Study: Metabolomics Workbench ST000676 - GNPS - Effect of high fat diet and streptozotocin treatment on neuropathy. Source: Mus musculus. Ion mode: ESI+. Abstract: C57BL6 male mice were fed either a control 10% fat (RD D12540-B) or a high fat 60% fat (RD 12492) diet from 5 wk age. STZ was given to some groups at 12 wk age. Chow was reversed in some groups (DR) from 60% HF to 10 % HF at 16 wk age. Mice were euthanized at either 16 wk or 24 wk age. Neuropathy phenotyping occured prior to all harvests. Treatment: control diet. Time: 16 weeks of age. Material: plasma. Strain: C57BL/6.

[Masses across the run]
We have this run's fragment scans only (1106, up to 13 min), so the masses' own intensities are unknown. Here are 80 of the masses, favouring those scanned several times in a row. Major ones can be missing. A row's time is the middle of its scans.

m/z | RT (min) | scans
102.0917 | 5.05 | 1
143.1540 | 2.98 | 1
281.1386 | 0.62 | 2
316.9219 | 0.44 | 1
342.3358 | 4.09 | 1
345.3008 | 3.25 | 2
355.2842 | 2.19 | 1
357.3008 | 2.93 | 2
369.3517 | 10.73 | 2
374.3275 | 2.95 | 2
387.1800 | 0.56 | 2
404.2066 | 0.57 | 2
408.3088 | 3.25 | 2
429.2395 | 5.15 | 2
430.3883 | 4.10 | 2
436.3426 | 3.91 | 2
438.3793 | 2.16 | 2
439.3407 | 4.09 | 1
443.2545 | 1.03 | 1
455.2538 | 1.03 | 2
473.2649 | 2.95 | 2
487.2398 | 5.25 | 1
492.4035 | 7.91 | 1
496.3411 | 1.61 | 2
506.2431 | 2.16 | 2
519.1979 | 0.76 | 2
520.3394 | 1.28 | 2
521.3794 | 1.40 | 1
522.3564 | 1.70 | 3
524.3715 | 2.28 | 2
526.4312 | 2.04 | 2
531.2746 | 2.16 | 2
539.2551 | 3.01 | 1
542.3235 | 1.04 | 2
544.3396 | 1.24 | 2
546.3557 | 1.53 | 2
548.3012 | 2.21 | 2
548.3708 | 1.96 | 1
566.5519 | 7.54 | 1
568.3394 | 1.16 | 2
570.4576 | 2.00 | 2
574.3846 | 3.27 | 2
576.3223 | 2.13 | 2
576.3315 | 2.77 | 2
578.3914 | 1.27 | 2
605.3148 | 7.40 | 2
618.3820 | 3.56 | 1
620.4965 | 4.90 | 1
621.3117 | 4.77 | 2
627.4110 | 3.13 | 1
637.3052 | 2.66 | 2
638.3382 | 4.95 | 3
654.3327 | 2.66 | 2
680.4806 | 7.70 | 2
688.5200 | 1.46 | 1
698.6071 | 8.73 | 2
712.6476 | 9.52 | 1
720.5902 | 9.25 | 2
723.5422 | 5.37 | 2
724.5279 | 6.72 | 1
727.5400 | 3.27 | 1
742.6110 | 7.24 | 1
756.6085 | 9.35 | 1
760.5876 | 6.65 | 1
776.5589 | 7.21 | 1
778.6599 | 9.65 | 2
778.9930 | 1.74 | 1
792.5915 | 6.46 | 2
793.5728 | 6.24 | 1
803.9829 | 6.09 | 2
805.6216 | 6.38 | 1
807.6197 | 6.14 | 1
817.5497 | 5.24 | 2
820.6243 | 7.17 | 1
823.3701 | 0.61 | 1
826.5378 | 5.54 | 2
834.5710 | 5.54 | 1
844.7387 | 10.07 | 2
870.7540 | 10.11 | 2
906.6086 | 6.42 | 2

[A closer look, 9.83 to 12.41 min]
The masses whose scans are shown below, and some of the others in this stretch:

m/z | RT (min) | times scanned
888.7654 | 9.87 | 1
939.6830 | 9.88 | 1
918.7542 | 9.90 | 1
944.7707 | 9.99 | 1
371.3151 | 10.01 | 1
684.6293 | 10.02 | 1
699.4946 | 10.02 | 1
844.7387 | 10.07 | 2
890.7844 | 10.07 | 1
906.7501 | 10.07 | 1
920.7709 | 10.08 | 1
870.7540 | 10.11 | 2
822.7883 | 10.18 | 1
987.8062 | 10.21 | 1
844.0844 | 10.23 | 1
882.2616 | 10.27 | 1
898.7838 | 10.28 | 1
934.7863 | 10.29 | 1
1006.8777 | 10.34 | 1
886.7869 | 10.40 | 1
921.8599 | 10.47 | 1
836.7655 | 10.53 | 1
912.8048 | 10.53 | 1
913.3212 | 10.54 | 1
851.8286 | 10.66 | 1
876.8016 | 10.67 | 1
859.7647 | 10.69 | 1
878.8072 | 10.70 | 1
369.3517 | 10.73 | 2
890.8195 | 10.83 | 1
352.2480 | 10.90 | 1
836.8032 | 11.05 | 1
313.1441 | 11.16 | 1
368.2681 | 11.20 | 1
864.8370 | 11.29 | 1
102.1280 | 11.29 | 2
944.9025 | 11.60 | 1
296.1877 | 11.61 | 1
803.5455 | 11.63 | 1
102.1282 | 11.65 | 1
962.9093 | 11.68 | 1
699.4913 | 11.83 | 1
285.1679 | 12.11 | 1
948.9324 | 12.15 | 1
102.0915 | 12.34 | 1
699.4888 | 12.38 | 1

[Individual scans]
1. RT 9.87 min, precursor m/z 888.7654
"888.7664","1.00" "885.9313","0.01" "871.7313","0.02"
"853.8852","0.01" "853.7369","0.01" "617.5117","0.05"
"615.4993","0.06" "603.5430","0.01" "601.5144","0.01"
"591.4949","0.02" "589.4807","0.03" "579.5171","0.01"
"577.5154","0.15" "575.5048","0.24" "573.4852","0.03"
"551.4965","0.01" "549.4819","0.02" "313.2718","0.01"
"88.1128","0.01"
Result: Best ion formula, uncertain: C55H102NO7+.
Annotated peaks:
- 573.4852: C37H65O4+
- 575.5048: C37H67O4+
- 589.4807: C37H65O5+
- 591.4949: C37H67O5+
- 615.4993: C39H67O5+
- 617.5117: C39H69O5+
- 888.7664: C55H102NO7+ precursor

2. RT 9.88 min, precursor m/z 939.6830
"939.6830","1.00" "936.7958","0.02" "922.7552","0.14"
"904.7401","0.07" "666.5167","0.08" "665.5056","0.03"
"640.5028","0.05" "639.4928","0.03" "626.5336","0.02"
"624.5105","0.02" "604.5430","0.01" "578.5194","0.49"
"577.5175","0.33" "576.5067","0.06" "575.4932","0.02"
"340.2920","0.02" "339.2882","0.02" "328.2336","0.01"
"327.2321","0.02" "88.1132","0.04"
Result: Best ion formula, uncertain: C59H96KO6+.
Annotated peaks:
- 575.4932: C39H68K+
- 577.5175: C37H69O4+
- 578.5194: C39H71K+•
- 665.5056: C45H70KO+
- 939.6830: C59H96KO6+ precursor

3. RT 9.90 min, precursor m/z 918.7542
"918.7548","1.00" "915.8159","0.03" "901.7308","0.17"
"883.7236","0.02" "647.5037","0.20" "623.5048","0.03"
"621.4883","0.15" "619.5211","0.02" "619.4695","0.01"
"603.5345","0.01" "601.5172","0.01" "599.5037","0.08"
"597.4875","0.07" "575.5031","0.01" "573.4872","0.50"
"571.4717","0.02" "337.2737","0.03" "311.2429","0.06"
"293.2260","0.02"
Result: triacylglycerol; TG 56:9; C59H96O6; [M+NH4]+.
Annotated peaks:
- 293.2260: C22H29+
- 337.2737: C21H37O3+
- 571.4717: C37H63O4+
- 573.4872: C37H65O4+
- 597.4875: C39H65O4+
- 599.5037: C39H67O4+
- 621.4883: C41H65O4+
- 623.5048: C41H67O4+
- 647.5037: C43H67O4+
- 901.7308: C59H97O6+
- 918.7548: C59H100NO6+ precursor

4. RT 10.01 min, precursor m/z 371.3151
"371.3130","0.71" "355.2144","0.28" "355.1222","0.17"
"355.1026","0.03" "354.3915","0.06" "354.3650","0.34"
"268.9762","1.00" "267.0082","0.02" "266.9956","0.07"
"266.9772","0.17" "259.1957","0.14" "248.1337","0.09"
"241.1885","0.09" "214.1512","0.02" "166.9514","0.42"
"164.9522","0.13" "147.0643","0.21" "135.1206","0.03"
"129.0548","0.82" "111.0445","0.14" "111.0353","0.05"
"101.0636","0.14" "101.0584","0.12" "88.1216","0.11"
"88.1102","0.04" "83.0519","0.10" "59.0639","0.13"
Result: Small ions: 129.0548 C6H9O3+, 111.0445 C6H7O2+. Formula: undetermined. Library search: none.

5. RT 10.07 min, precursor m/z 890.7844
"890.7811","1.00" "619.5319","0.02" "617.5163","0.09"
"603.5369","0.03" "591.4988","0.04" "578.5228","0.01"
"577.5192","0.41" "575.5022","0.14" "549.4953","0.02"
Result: Best ion formula, uncertain: C55H104NO7+.
Annotated peaks:
- 575.5022: C37H67O4+
- 577.5192: C37H69O4+
- 591.4988: C37H67O5+
- 603.5369: C39H71O4+
- 617.5163: C39H69O5+
- 619.5319: C39H71O5+
- 890.7811: C55H104NO7+ precursor

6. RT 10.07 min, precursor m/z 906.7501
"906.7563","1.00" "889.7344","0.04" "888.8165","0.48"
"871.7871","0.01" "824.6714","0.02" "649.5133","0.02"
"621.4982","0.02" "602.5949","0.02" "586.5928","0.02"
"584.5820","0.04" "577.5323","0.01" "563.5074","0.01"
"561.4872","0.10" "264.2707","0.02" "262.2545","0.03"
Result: Composition C58H100NO6+; not identified further. This scan alone may not settle the call.

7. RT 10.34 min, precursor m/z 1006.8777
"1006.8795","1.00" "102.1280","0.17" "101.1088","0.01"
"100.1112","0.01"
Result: Best ion formula, uncertain: C63H117NNaO6+. This ion alone may not settle the call.
Annotated peaks:
- 102.1280: C6H16N+
- 1006.8795: C63H117NNaO6+ precursor

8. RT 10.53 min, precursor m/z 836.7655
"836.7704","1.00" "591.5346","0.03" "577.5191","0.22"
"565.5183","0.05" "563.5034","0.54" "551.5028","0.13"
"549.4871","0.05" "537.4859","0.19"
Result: C52H102NO6+; most likely C52H98O6 as [M+NH4]+. No structure assigned. Likely class: Glycerolipids.
Annotated peaks:
- 537.4859: C34H65O4+
- 549.4871: C35H65O4+
- 551.5028: C35H67O4+
- 563.5034: C36H67O4+
- 565.5183: C36H69O4+
- 577.5191: C37H69O4+
- 591.5346: C38H71O4+
- 836.7704: C52H102NO6+ precursor

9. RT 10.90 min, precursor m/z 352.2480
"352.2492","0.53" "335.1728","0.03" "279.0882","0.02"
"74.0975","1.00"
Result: Composition C20H34NO4+; not identified further. This scan alone may not settle the call.

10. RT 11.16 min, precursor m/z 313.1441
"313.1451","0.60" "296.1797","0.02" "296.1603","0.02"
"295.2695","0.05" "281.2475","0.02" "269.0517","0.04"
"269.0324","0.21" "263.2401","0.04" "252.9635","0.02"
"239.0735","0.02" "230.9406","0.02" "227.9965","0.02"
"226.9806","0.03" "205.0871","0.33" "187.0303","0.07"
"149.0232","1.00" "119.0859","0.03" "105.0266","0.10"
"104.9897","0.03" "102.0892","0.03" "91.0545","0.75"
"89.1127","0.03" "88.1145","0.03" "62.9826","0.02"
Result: [M+H]+ of C19H20O4; probably Benzyl butyl phthalate, CCCCOC(=O)c1ccccc1C(=O)OCc1ccccc1 or a near isomer. This scan alone may not settle the call.
Annotated peaks:
- 91.0545: C7H7+
- 149.0232: C8H5O3+
- 205.0871: C12H13O3+
- 313.1451: C19H21O4+ precursor

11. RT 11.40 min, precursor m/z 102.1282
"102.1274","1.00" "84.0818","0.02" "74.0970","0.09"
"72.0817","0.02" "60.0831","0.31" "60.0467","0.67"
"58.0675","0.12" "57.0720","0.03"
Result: C6H16N+; most likely C6H15N as [M+H]+. No structure assigned.

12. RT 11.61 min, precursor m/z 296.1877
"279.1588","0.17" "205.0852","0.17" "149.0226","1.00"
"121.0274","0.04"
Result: [M+NH4]+ of C16H22O4; probably Dibutyl phthalate, CCCCOC(=O)c1ccccc1C(=O)OCCCC or a near isomer. Likely class: Benzene and substituted derivatives.
Annotated peaks:
- 149.0226: C8H5O3+
- 279.1588: C16H23O4+
Chance of each structure for C16H22O4 [M+NH4]+:
- Dibutyl phthalate, CCCCOC(=O)c1ccccc1C(=O)OCCCC 45%
- Diisobutyl phthalate, CC(C)COC(=O)c1ccccc1C(=O)OCC(C)C 3%
- not listed 52%

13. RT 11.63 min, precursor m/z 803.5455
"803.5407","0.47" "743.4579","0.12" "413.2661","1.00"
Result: Best ion formula, uncertain: C48H76NaO8+. Likely class: Steroids and steroid derivatives.
Annotated peaks:
- 413.2661: C24H38NaO4+
- 803.5407: C48H76NaO8+ precursor

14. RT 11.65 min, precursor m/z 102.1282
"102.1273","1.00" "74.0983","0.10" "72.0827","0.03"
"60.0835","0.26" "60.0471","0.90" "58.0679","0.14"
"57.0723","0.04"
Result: Best ion formula, uncertain: C6H16N+. Some main peaks are unassigned, so the spectrum may be mixed.

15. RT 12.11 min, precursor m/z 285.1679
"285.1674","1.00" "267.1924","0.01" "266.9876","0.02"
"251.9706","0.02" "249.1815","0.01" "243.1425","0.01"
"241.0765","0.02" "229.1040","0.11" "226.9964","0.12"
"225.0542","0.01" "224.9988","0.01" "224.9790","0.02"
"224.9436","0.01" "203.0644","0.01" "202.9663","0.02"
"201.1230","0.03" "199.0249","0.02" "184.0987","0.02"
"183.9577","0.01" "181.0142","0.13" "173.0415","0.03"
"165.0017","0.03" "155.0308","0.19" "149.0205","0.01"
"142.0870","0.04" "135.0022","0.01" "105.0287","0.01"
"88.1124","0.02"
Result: Precursor loses C4H8 to 229.1040. Small ions: 88.1124 C5H14N+. Formula: undetermined. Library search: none.

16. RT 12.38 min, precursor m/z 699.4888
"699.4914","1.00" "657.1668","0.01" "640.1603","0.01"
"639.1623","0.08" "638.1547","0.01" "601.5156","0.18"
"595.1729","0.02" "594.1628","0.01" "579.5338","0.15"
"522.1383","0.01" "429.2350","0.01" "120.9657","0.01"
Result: C37H73NaO8P+; most likely C37H73O8P as [M+Na]+. No structure assigned. Likely class: Glycerophospholipids.
Annotated peaks:
- 579.5338: C35H72NaO4+
- 601.5156: C37H70NaO4+
- 699.4914: C37H73NaO8P+ precursor

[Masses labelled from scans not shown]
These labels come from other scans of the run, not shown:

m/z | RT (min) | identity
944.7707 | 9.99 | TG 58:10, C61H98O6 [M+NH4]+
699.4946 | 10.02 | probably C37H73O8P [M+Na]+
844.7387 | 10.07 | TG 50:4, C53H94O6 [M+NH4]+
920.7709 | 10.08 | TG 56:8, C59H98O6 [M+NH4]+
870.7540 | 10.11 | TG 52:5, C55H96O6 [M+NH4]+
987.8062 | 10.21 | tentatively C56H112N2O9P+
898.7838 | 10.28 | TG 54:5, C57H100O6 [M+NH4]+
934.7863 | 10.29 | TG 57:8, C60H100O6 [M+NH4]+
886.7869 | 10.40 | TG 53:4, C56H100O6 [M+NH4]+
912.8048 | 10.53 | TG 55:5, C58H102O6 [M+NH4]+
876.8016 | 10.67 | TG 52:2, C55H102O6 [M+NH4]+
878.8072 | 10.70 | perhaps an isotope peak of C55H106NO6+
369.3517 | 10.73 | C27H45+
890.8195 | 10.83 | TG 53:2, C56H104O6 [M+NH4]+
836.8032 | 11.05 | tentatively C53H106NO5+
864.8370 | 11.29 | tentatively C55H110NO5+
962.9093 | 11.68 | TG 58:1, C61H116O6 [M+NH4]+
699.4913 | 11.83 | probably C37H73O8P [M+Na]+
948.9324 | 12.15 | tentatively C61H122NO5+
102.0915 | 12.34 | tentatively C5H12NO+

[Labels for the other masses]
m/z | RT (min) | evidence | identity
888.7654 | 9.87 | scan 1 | tentatively C55H102NO7+
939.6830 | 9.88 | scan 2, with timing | probably [M+K]+ of the molecule that gives 918.7542 (TG 56:9)
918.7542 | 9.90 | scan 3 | TG 56:9, C59H96O6 [M+NH4]+
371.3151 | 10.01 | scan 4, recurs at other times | unassigned (perhaps background, or a peak's tail)
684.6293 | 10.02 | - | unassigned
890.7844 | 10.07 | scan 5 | tentatively C55H104NO7+
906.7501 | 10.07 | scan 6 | probably C58H100NO6+
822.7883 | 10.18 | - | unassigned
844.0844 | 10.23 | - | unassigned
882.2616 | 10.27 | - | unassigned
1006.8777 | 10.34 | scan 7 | tentatively C63H117NNaO6+
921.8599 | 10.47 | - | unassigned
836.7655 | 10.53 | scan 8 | probably C52H98O6 [M+NH4]+
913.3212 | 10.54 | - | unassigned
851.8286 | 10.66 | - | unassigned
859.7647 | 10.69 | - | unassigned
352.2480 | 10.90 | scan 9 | probably C20H34NO4+
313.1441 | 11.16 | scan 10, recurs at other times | likely Benzyl butyl phthalate or an isomer, C19H20O4 [M+H]+, usually a lab contaminant (perhaps background, or a peak's tail)
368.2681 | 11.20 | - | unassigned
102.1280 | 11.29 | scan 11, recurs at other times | probably C6H15N [M+H]+ (perhaps background, or a peak's tail)
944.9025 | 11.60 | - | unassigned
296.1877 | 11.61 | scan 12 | likely Dibutyl phthalate or an isomer, C16H22O4 [M+NH4]+, usually a lab contaminant
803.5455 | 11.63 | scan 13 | tentatively C48H76NaO8+
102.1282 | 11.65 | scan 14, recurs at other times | tentatively C6H16N+ (the spectrum may be mixed) (perhaps background, or a peak's tail)
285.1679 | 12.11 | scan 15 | unassigned
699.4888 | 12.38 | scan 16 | probably C37H73O8P [M+Na]+

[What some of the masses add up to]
- At 9.90 min, 2 masses probably come from one molecule, TG 56:9 (C59H96O6): 918.7542 [M+NH4]+ and 939.6830 [M+K]+.